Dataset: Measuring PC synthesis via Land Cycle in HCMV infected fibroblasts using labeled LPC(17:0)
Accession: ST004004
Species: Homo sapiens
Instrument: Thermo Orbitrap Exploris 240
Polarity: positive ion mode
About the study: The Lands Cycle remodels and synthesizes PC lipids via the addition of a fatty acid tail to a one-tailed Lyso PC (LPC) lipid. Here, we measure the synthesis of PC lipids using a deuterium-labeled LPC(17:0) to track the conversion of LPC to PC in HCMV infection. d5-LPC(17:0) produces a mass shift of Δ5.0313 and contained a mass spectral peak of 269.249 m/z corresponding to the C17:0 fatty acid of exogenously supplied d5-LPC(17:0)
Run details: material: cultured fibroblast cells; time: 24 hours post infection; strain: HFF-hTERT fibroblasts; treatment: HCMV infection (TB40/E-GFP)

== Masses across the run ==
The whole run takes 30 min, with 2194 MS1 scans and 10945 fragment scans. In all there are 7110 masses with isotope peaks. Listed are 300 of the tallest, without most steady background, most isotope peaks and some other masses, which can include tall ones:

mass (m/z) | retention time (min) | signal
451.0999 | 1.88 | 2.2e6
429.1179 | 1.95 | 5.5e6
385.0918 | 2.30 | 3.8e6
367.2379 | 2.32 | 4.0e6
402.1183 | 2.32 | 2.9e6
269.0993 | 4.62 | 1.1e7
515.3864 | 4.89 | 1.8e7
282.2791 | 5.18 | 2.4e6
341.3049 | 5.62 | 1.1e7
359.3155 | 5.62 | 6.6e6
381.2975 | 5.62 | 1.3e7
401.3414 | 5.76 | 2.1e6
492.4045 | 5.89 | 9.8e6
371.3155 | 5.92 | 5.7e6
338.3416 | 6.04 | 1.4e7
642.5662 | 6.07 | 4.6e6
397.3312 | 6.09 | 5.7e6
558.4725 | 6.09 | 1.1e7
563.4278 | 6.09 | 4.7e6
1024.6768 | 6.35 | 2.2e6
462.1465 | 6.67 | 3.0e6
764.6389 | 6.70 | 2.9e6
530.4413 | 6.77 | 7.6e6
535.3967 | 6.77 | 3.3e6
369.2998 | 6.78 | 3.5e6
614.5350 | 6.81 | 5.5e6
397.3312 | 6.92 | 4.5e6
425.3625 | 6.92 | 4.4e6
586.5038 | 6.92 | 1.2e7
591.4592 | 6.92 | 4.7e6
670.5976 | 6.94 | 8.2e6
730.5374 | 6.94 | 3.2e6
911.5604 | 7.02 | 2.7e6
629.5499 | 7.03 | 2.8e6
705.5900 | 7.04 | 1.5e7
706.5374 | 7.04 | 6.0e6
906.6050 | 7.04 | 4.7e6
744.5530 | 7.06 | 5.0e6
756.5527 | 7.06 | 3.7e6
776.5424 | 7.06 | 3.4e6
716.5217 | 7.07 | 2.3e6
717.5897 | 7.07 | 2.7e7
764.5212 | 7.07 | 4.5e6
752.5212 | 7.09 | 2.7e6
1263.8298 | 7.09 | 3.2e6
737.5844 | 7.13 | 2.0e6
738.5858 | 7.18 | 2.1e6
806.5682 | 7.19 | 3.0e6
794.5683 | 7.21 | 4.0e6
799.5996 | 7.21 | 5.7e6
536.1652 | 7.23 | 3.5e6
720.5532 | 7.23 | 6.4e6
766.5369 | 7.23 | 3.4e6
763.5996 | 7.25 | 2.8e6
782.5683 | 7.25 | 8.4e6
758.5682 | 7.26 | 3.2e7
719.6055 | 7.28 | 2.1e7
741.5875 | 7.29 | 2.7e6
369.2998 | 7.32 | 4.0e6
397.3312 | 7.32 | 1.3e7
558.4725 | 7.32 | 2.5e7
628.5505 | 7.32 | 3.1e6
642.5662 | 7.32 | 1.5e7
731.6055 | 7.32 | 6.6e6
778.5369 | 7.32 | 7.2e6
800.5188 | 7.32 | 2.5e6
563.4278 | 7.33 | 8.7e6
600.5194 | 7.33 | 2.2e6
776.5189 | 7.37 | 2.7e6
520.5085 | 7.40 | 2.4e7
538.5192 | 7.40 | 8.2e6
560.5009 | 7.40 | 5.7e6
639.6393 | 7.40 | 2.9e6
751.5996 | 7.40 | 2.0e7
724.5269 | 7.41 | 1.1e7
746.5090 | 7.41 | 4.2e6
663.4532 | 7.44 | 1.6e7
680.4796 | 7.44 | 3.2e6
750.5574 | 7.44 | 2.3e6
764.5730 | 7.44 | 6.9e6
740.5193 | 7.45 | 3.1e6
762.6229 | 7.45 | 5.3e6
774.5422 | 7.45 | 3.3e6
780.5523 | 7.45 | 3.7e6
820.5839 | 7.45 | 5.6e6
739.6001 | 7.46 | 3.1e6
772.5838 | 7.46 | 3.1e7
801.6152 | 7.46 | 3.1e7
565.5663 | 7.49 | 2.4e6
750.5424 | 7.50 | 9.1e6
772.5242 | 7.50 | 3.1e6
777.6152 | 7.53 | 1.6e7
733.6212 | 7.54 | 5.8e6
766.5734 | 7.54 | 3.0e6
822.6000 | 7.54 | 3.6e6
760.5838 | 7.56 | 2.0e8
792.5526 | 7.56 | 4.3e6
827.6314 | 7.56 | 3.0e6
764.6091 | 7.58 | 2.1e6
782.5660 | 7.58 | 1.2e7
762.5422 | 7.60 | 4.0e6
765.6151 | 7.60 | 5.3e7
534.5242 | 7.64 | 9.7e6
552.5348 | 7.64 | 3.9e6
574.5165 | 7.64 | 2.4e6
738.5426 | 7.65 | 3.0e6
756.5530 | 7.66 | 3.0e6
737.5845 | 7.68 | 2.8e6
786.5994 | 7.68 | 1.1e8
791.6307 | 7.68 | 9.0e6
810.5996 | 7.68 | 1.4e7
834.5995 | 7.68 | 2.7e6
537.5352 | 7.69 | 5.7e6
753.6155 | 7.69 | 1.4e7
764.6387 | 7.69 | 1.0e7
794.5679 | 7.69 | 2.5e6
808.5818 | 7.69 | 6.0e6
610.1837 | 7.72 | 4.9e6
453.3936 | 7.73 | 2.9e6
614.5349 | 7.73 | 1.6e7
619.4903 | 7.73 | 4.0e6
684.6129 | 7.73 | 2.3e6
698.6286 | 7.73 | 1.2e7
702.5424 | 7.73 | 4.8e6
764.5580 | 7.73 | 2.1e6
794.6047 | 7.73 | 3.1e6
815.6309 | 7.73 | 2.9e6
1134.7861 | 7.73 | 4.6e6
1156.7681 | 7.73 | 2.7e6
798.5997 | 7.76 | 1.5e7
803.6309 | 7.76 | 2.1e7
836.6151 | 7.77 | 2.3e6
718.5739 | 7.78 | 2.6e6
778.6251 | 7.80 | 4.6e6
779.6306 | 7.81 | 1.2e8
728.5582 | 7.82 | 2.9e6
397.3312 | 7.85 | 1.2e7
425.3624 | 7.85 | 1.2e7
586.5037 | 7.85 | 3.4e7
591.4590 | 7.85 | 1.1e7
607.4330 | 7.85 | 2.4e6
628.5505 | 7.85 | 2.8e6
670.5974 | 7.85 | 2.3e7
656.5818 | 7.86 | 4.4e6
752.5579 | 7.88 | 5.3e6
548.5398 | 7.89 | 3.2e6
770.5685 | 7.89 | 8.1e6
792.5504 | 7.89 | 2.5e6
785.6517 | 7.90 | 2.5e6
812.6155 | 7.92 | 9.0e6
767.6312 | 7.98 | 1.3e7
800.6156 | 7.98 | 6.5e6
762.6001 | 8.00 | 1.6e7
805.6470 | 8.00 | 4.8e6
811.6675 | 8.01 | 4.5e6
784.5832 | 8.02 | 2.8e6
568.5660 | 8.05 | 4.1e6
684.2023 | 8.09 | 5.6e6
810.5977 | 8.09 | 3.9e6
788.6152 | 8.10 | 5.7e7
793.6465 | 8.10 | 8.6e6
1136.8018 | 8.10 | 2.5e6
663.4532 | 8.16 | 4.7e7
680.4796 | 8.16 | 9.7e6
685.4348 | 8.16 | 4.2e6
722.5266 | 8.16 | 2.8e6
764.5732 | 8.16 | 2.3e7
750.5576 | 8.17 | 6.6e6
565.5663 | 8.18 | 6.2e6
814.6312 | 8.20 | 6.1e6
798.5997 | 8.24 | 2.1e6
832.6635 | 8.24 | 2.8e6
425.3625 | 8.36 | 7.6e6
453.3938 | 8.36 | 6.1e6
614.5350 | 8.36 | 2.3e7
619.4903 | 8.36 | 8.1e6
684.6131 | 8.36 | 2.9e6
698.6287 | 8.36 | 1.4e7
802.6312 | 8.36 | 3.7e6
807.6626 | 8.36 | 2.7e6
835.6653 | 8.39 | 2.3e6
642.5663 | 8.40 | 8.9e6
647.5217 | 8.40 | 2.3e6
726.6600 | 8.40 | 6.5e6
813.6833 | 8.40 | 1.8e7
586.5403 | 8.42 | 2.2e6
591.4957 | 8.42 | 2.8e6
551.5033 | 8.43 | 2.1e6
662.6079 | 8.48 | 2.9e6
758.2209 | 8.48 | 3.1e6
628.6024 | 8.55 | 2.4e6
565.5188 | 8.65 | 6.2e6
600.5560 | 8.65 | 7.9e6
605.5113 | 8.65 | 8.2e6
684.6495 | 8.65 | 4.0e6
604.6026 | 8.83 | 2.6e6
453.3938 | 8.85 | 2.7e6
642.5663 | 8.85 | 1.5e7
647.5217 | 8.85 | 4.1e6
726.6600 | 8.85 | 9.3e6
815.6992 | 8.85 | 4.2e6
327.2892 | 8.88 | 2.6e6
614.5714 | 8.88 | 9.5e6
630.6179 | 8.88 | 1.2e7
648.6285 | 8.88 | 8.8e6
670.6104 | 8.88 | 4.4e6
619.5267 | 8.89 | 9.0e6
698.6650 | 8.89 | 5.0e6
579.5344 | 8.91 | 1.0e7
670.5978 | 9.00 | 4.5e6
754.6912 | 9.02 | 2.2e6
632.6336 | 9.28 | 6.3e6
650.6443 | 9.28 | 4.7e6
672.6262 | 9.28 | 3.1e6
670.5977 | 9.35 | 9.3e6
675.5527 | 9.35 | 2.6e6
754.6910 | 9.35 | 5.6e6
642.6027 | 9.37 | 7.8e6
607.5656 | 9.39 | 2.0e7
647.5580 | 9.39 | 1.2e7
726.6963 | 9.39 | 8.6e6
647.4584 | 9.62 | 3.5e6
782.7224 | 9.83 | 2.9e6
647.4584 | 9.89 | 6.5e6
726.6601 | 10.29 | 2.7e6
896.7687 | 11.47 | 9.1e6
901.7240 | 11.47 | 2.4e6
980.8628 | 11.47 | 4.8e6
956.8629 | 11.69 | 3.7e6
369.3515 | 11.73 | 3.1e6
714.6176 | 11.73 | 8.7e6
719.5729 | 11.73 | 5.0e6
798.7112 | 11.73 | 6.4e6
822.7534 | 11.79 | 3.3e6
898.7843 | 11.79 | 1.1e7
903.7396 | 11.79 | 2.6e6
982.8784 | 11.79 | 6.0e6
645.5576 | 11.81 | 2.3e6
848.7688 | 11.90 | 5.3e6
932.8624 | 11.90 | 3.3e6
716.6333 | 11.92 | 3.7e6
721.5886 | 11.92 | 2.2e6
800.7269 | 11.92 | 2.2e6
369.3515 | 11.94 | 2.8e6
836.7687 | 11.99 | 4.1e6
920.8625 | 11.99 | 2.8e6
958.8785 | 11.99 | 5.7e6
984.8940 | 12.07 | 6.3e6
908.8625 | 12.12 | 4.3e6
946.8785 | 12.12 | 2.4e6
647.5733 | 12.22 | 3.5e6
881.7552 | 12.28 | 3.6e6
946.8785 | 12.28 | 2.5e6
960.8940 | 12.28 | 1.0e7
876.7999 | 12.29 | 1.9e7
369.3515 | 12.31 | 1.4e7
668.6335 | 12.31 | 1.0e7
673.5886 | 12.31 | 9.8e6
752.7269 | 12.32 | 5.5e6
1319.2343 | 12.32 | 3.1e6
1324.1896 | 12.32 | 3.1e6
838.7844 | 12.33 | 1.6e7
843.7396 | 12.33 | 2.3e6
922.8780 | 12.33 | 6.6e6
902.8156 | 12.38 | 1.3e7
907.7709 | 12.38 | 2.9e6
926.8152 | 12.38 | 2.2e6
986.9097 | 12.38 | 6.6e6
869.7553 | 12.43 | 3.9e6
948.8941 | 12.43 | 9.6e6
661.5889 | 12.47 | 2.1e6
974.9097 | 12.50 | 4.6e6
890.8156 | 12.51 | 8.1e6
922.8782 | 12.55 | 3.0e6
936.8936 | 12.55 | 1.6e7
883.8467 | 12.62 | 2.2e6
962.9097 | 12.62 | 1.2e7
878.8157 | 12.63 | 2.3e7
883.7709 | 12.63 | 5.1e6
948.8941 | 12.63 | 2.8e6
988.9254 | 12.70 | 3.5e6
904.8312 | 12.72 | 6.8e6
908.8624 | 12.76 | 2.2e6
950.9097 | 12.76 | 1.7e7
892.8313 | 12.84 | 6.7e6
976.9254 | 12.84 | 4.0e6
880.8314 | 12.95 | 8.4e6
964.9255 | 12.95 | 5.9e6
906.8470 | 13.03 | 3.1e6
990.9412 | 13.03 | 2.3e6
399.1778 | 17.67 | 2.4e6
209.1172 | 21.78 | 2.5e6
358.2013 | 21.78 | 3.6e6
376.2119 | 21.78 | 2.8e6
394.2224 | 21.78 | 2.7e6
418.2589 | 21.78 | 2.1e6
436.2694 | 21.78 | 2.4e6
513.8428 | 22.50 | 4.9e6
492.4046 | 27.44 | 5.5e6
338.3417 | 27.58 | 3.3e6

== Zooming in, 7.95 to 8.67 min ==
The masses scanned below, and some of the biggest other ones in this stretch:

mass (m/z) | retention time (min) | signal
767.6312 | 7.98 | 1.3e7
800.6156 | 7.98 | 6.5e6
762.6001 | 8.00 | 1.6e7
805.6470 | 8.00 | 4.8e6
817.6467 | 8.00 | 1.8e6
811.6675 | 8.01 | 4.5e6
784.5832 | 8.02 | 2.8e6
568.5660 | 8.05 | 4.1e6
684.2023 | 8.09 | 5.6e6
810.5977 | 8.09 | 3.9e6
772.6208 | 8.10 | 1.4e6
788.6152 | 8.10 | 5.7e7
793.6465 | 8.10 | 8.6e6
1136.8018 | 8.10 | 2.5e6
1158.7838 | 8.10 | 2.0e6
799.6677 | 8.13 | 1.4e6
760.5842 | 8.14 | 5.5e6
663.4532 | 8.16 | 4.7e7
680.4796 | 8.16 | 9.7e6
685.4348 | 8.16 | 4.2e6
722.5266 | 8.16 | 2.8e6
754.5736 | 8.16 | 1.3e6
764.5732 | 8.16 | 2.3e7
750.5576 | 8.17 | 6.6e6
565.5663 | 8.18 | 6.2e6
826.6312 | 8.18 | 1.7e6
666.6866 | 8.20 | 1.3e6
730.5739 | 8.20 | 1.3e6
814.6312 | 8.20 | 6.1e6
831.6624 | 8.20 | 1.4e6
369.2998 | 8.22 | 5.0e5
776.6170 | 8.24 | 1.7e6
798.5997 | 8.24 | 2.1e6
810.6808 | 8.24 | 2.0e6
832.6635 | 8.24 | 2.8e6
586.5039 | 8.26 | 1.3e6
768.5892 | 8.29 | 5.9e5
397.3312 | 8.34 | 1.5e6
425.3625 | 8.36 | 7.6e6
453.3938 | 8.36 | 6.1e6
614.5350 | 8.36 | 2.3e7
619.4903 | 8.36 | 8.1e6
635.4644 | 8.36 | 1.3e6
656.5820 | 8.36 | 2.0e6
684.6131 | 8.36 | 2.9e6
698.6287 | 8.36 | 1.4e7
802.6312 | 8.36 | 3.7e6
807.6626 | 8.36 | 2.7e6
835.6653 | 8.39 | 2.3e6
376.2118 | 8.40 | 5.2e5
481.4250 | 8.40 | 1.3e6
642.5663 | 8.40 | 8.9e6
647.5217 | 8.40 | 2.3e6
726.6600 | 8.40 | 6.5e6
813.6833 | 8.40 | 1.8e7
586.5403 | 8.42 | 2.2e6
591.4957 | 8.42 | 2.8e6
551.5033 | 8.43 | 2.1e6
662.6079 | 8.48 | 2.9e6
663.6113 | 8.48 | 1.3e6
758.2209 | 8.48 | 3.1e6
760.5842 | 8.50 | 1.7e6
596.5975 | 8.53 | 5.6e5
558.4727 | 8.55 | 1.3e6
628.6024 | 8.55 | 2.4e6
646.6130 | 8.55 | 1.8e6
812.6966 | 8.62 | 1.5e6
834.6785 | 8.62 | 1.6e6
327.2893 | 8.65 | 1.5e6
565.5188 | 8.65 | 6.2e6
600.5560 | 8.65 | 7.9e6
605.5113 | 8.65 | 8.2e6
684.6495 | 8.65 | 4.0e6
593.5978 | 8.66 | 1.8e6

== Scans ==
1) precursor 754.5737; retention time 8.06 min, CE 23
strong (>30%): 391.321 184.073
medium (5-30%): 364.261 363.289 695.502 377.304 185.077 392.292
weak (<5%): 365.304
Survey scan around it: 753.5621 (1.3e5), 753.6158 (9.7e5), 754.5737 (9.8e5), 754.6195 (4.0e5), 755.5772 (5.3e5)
Ion formula C43H81NO7P+; adduct and structure open. Class: Glycerophospholipids.
Peak assignments:
- 184.073: C5H15NO4P+
- 363.289: C23H39O3+
- 364.261: C18H39NO4P+
- 365.304: C23H41O3+
- 377.304: C24H41O3+
- 391.321: C25H43O3+
- 392.292: C20H43NO4P+
- 695.502: C40H72O7P+ loss of C3H9N

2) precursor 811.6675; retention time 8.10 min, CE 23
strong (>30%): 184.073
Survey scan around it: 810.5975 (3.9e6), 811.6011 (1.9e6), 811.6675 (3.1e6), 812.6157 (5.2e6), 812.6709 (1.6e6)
[M+H]+ of SM 42:3;O2, C47H91N2O6P (rule-based lipid annotation).
Peak assignments:
- 184.073: C5H15NO4P+

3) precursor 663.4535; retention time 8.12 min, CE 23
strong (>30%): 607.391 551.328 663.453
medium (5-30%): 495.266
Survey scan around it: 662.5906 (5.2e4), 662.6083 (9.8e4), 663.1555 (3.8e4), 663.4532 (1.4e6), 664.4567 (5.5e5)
Likely Tris(2,4-di-tert-butylphenyl)phosphate, CC(C)(C)c1ccc(OP(=O)(Oc2ccc(C(C)(C)C)cc2C(C)(C)C)Oc2ccc(C(C)(C)C)cc2C(C)(C)C)c(C(C)(C)C)c1 (C42H63O4P, [M+H]+). Class: Organic phosphoric acids and derivatives.
Peak assignments:
- 495.266: C30H40O4P+
- 551.328: C34H48O4P+
- 607.391: C38H56O4P+ loss of C4H8
- 663.453: precursor
Chance of each structure for C42H63O4P [M+H]+:
- Tris(2,4-di-tert-butylphenyl)phosphate, CC(C)(C)c1ccc(OP(=O)(Oc2ccc(C(C)(C)C)cc2C(C)(C)C)Oc2ccc(C(C)(C)C)cc2C(C)(C)C)c(C(C)(C)C)c1 78%
- not listed 22%

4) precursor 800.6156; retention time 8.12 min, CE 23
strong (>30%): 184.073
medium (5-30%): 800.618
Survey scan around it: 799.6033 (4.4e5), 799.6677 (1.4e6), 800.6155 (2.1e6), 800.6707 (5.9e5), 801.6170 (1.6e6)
Likely formula C45H86NO8P ([M+H]+, ion C45H87NO8P+). Class: Glycerophospholipids.
Peak assignments:
- 184.073: C5H15NO4P+
- 800.618: precursor

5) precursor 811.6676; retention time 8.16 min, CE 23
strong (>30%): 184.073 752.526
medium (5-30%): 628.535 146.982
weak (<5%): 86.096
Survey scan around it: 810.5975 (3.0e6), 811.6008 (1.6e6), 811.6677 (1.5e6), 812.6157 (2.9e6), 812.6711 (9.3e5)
[M+H]+ of SM 42:3;O2, C47H91N2O6P.
Peak assignments:
- 86.096: C5H12N+
- 184.073: C5H15NO4P+

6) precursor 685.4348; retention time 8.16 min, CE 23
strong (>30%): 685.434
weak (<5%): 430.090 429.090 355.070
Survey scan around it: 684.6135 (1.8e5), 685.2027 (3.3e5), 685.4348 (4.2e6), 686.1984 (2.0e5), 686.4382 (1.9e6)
Appears at about the same time as scan 3, and together they fit one molecule, C42H63O4P, as [M+H]+ there and [M+Na]+ here. Going by this scan only: Likely siloxane background ion.

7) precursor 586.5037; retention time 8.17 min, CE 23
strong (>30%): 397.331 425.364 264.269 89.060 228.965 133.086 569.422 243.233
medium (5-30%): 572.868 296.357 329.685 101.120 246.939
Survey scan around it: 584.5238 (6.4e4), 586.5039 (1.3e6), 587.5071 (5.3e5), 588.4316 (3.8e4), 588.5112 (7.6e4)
Ion formula C34H68NO6+; adduct and structure open. Class: Glycerolipids.
Peak assignments:
- 243.233: C15H31O2+
- 264.269: C18H34N+
- 397.331: C24H45O4+
- 425.364: C26H49O4+

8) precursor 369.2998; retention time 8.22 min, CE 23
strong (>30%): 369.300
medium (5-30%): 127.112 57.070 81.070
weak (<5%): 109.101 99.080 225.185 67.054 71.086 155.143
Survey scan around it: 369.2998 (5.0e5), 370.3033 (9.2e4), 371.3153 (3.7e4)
Ion formula C22H41O4+; adduct and structure open. Class: Fatty Acyls.
Peak assignments:
- 57.070: C4H9+
- 67.054: C5H7+
- 71.086: C5H11+
- 81.070: C6H9+
- 99.080: C6H11O+
- 109.101: C8H13+
- 127.112: C8H15O+
- 155.143: C10H19O+
- 225.185: C14H25O2+
- 369.300: precursor

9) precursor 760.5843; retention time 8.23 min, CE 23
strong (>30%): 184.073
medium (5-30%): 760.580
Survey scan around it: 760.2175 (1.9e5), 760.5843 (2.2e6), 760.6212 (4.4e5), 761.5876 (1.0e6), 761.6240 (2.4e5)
Likely formula C42H82NO8P ([M+H]+, ion C42H83NO8P+). Class: Glycerophospholipids.
Peak assignments:
- 184.073: C5H15NO4P+
- 760.580: precursor

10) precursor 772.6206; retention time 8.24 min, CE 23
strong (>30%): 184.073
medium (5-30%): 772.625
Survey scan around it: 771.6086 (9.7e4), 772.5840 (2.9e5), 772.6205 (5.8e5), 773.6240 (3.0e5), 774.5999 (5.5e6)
Likely formula C44H86NO7P ([M+H]+, ion C44H87NO7P+).
Peak assignments:
- 184.073: C5H15NO4P+
- 772.625: precursor

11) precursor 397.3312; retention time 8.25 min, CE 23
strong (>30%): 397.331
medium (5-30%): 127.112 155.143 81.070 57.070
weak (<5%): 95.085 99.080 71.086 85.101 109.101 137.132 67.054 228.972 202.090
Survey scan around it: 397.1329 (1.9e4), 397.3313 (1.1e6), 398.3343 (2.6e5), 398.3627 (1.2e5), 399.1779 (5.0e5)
Ion formula C24H45O4+; adduct and structure open. Class: Fatty Acyls. May be an in-source fragment.
Peak assignments:
- 57.070: C4H9+
- 67.054: C5H7+
- 71.086: C5H11+
- 81.070: C6H9+
- 85.101: C6H13+
- 95.085: C7H11+
- 99.080: C6H11O+
- 109.101: C8H13+
- 127.112: C8H15O+
- 137.132: C10H17+
- 155.143: C10H19O+
- 397.331: precursor

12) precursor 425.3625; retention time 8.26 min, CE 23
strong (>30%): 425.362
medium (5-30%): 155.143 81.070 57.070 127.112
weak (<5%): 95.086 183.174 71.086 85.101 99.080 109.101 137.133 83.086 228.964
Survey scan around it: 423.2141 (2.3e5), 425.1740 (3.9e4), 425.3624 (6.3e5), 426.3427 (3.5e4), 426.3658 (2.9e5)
Ion formula C26H49O4+; adduct and structure open.
Peak assignments:
- 57.070: C4H9+
- 71.086: C5H11+
- 81.070: C6H9+
- 83.086: C6H11+
- 85.101: C6H13+
- 95.086: C7H11+
- 99.080: C6H11O+
- 109.101: C8H13+
- 127.112: C8H15O+
- 137.133: C10H17+
- 155.143: C10H19O+
- 183.174: C12H23O+
- 425.362: precursor

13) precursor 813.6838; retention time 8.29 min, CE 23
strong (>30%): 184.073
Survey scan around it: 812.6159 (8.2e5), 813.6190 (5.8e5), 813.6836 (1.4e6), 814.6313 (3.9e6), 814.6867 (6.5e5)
[M+H]+ of SM 42:2;O2, C47H93N2O6P.
Peak assignments:
- 184.073: C5H15NO4P+

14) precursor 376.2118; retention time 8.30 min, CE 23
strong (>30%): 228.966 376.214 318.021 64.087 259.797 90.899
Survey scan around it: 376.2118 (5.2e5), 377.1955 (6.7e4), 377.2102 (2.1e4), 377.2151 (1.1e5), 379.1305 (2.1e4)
Tentative composition C21H30NO5+. A better scan would help confirm this. Some main peaks are unassigned, so the spectrum may be mixed.

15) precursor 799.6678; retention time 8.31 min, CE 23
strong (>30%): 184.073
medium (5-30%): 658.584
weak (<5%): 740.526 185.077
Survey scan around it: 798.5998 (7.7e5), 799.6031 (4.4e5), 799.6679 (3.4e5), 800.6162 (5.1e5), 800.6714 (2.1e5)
[M+H]+ of SM 41:2;O2, C46H91N2O6P.
Peak assignments:
- 184.073: C5H15NO4P+

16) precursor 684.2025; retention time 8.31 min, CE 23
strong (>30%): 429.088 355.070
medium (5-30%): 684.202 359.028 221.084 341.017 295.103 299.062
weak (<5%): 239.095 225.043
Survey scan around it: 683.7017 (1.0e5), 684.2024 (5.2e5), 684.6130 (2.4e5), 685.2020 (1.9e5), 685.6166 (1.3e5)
Likely siloxane background ion. The spectrum may be mixed.

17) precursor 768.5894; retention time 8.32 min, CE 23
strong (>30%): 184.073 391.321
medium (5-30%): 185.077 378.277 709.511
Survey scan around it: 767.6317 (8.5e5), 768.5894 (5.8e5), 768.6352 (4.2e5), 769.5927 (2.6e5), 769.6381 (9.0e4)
[M+H]+ of PC O-36:4, C44H82NO7P (rule-based lipid annotation). Only the total of carbons and double bonds is known.
Peak assignments:
- 184.073: C5H15NO4P+
- 378.277: C19H41NO4P+
- 391.321: C25H43O3+

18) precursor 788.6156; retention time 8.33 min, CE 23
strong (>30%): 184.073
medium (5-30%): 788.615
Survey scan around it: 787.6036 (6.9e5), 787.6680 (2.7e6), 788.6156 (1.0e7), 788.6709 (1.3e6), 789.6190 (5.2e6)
[M+H]+ of PC 36:1, C44H86NO8P.
Peak assignments:
- 184.073: C5H15NO4P+
- 788.615: precursor

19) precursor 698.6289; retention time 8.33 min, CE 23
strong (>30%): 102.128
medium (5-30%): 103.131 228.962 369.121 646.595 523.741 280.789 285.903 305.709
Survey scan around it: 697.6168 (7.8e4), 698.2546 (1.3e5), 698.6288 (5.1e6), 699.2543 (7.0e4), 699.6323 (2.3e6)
Tentative composition C42H84NO6+. A better scan would help confirm this.
Peak assignments:
- 102.128: C6H16N+

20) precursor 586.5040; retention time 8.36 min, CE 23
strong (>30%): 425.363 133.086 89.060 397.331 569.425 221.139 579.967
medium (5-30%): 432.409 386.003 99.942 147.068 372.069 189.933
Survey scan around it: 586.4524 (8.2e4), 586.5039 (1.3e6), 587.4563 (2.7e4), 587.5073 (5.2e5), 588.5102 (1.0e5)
Ion formula C34H68NO6+; adduct and structure open. Class: Glycerolipids.
Peak assignments:
- 397.331: C24H45O4+
- 425.363: C26H49O4+

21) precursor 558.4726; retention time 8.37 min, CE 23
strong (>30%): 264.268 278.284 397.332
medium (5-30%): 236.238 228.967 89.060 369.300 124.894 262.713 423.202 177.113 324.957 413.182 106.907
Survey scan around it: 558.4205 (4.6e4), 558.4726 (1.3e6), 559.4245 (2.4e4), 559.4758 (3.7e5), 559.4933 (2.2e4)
Ion formula C32H64NO6+; adduct and structure open.
Peak assignments:
- 236.238: C16H30N+
- 264.268: C18H34N+
- 278.284: C19H36N+
- 369.300: C22H41O4+
- 397.332: C24H45O4+

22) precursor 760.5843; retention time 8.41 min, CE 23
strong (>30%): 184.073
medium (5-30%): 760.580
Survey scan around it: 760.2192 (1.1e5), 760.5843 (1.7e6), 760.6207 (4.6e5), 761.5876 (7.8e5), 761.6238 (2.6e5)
Likely formula C42H82NO8P ([M+H]+, ion C42H83NO8P+). Class: Glycerophospholipids.
Peak assignments:
- 184.073: C5H15NO4P+
- 760.580: precursor

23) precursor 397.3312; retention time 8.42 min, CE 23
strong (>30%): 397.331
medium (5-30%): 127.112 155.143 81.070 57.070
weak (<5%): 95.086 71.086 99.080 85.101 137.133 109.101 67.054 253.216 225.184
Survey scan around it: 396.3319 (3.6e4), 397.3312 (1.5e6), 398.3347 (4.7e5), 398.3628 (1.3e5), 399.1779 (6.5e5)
Ion formula C24H45O4+; adduct and structure open. Class: Fatty Acyls.
Peak assignments:
- 57.070: C4H9+
- 67.054: C5H7+
- 71.086: C5H11+
- 81.070: C6H9+
- 85.101: C6H13+
- 95.086: C7H11+
- 99.080: C6H11O+
- 109.101: C8H13+
- 127.112: C8H15O+
- 137.133: C10H17+
- 155.143: C10H19O+
- 225.184: C14H25O2+
- 253.216: C16H29O2+
- 397.331: precursor

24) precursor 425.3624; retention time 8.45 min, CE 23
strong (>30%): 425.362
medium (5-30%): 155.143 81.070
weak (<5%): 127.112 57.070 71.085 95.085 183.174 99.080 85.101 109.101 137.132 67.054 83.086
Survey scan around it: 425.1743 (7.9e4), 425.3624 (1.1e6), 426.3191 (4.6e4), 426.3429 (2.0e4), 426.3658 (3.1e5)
Ion formula C26H49O4+; adduct and structure open.
Peak assignments:
- 57.070: C4H9+
- 67.054: C5H7+
- 71.085: C5H11+
- 81.070: C6H9+
- 83.086: C6H11+
- 85.101: C6H13+
- 95.085: C7H11+
- 99.080: C6H11O+
- 109.101: C8H13+
- 127.112: C8H15O+
- 137.132: C10H17+
- 155.143: C10H19O+
- 183.174: C12H23O+
- 425.362: precursor

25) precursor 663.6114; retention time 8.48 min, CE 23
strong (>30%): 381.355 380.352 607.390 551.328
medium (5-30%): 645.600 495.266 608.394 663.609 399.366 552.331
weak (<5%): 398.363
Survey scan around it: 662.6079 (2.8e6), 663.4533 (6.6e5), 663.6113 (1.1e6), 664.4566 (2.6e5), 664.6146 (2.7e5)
Ion formula C42H80NO4+; adduct and structure open. What was isolated is the M+1 isotope of that ion.

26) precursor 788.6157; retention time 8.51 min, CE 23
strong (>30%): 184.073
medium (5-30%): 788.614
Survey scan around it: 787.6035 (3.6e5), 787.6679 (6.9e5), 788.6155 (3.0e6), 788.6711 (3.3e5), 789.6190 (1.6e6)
[M+H]+ of PC 36:1, C44H86NO8P.
Peak assignments:
- 184.073: C5H15NO4P+
- 788.614: precursor

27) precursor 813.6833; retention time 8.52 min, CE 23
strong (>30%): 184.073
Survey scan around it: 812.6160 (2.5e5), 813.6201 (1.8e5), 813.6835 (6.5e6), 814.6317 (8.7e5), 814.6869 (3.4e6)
Likely formula C47H93N2O6P ([M+H]+, ion C47H94N2O6P+). Class: Sphingolipids.
Peak assignments:
- 184.073: C5H15NO4P+

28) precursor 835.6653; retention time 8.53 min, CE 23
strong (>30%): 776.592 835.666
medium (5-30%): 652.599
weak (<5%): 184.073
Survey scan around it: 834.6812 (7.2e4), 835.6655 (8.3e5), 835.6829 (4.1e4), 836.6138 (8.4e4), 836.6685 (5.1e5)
This mass peaks at the same time as that of scan 13, and the two masses fit one molecule, C47H93N2O6P, as [M+H]+ there and [M+Na]+ here. [M+Na]+ of SM 42:2;O2, C47H93N2O6P.
Peak assignments:
- 652.599: C42H79NNaO2+
- 776.592: C44H84NNaO6P+ loss of C3H9N
- 835.666: precursor

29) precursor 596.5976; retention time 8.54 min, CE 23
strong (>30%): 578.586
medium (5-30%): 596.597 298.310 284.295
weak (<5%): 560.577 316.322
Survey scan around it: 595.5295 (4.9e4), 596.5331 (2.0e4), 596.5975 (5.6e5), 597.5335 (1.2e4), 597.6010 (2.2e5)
C38H77NO3, [M+H]+: Cer 38:0;O2 or an isomer (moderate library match). Compound class: ceramide.
Peak assignments:
- 284.295: C18H38NO+
- 560.577: C38H74NO+ loss of 2 H2O
- 578.586: C38H76NO2+ loss of H2O
- 596.597: precursor

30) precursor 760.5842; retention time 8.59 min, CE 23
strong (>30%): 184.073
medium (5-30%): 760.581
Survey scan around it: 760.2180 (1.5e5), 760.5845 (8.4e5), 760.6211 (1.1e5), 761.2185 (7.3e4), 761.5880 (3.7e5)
Lipid: PC 34:1 (C42H82NO8P, [M+H]+).
Peak assignments:
- 184.073: C5H15NO4P+
- 760.581: precursor

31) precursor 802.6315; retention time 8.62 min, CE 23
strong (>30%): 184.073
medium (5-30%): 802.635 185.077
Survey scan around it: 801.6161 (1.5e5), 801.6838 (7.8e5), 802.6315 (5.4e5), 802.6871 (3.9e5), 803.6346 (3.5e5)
Likely formula C45H88NO8P ([M+H]+, ion C45H89NO8P+). Class: Glycerophospholipids.
Peak assignments:
- 184.073: C5H15NO4P+
- 802.635: precursor

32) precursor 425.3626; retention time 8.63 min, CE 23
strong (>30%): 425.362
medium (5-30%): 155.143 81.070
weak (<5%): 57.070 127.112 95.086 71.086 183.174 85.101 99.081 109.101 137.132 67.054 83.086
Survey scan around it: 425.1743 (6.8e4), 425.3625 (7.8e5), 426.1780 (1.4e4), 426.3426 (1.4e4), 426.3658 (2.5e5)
Ion formula C26H49O4+; adduct and structure open.
Peak assignments:
- 57.070: C4H9+
- 67.054: C5H7+
- 71.086: C5H11+
- 81.070: C6H9+
- 83.086: C6H11+
- 85.101: C6H13+
- 95.086: C7H11+
- 99.081: C6H11O+
- 109.101: C8H13+
- 127.112: C8H15O+
- 137.132: C10H17+
- 155.143: C10H19O+
- 183.174: C12H23O+
- 425.362: precursor

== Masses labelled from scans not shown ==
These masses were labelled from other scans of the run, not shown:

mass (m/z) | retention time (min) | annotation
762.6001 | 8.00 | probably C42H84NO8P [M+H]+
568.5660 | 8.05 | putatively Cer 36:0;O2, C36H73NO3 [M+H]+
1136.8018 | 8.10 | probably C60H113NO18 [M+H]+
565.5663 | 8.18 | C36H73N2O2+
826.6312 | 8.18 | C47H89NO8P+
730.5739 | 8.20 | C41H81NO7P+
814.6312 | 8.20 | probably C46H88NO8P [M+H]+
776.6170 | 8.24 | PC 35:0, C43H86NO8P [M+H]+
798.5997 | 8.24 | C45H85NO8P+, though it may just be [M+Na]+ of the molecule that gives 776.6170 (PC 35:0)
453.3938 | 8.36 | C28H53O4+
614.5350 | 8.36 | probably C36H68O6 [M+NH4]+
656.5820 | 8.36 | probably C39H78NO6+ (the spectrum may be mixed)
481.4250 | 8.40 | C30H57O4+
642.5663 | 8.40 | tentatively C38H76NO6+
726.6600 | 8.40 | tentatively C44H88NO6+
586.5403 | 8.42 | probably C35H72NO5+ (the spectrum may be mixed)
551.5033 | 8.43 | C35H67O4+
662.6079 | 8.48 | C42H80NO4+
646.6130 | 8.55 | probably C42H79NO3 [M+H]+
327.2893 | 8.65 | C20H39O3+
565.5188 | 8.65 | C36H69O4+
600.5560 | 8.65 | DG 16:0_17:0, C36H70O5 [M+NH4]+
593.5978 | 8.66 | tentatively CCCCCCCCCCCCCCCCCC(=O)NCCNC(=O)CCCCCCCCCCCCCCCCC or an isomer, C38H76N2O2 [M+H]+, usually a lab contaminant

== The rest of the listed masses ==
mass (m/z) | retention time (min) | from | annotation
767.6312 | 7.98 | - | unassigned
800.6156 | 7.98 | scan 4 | probably C45H86NO8P [M+H]+
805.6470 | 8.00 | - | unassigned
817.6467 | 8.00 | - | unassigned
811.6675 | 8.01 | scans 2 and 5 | SM 42:3;O2, C47H91N2O6P [M+H]+
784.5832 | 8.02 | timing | probably [M+Na]+ of the molecule that gives 762.6001 (C42H84NO8P)
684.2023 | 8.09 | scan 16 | probably a siloxane background ion
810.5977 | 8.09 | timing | probably [M+Na]+ of the molecule that gives 788.6152 (PC 36:1)
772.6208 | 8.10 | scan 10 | probably C44H86NO7P [M+H]+
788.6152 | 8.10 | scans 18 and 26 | PC 36:1, C44H86NO8P [M+H]+
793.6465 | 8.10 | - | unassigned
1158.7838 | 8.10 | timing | probably [M+Na]+ of the molecule that gives 1136.8018 (C60H113NO18)
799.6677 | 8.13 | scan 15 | SM 41:2;O2, C46H91N2O6P [M+H]+
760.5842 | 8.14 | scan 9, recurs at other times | probably C42H82NO8P [M+H]+ (perhaps background, or a peak's tail)
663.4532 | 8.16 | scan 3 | likely Tris(2,4-di-tert-butylphenyl)phosphate, C42H63O4P [M+H]+, usually a lab contaminant
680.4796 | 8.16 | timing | probably [M+NH4]+ of the molecule that gives 663.4532 (likely Tris(2,4-di-tert-butylphenyl)phosphate), usually a lab contaminant
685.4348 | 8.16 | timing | probably [M+Na]+ of the molecule that gives 663.4532 (likely Tris(2,4-di-tert-butylphenyl)phosphate), usually a lab contaminant
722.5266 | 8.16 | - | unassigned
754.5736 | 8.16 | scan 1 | C43H81NO7P+
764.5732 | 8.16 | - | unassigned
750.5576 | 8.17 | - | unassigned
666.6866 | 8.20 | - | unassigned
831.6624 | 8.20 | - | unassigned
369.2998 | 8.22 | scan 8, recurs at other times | C22H41O4+ (perhaps background, or a peak's tail)
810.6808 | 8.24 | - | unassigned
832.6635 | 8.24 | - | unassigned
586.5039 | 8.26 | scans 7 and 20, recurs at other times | C34H68NO6+ (perhaps background, or a peak's tail)
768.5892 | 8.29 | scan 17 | PC O-36:4, C44H82NO7P [M+H]+
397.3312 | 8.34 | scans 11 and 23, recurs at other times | C24H45O4+ (perhaps background, or a peak's tail)
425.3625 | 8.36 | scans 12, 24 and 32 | C26H49O4+
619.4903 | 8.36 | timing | probably [M+Na]+ of the molecule that gives 614.5350 (C36H68O6)
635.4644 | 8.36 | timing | probably [M+K]+ of the molecule that gives 614.5350 (C36H68O6)
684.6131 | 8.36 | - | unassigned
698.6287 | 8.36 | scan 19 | tentatively C42H84NO6+
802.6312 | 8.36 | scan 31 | probably C45H88NO8P [M+H]+
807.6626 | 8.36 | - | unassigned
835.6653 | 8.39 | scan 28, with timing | probably [M+Na]+ of the molecule that gives 813.6833 (SM 42:2;O2)
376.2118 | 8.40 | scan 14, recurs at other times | tentatively C21H30NO5+ (the spectrum may be mixed) (perhaps background, or a peak's tail)
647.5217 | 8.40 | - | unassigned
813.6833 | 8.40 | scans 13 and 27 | SM 42:2;O2, C47H93N2O6P [M+H]+
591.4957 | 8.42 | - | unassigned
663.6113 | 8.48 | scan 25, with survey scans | probably an isotope peak of 662.6079
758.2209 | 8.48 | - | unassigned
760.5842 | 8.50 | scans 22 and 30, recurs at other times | PC 34:1, C42H82NO8P [M+H]+ (perhaps background, or a peak's tail)
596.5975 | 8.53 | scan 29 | tentatively Cer 38:0;O2 or an isomer, C38H77NO3 [M+H]+
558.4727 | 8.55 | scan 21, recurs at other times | C32H64NO6+ (perhaps background, or a peak's tail)
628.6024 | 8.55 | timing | probably [M+H-H2O]+ of the molecule that gives 646.6130 (C42H79NO3)
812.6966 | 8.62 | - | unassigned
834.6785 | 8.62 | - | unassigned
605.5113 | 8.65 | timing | probably [M+Na]+ of the molecule that gives 600.5560 (DG 16:0_17:0)
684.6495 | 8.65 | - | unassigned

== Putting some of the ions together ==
- At 8.00 min, 2 masses probably come from one molecule, C42H84NO8P: 762.6001 [M+H]+ and 784.5832 [M+Na]+.
- At 8.10 min, 2 masses probably come from one molecule, PC 36:1 (C44H86NO8P): 788.6152 [M+H]+ and 810.5977 [M+Na]+.
- At 8.10 min, 2 masses probably come from one molecule, C60H113NO18: 1136.8018 [M+H]+ and 1158.7838 [M+Na]+.
- At 8.16 min, 3 masses probably come from one molecule, likely Tris(2,4-di-tert-butylphenyl)phosphate (C42H63O4P), usually a lab contaminant: 663.4532 [M+H]+, 685.4348 [M+Na]+ and 680.4796 [M+NH4]+.
- At 8.36 min, 3 masses probably come from one molecule, C36H68O6: 614.5350 [M+NH4]+, 619.4903 [M+Na]+ and 635.4644 [M+K]+.
- At 8.40 min, 2 masses probably come from one molecule, SM 42:2;O2 (C47H93N2O6P): 813.6833 [M+H]+ and 835.6653 [M+Na]+.
- At 8.55 min, 2 masses probably come from one molecule, C42H79NO3: 646.6130 [M+H]+ and 628.6024 [M+H-H2O]+.
- At 8.65 min, 2 masses probably come from one molecule, DG 16:0_17:0 (C36H70O5): 600.5560 [M+NH4]+ and 605.5113 [M+Na]+.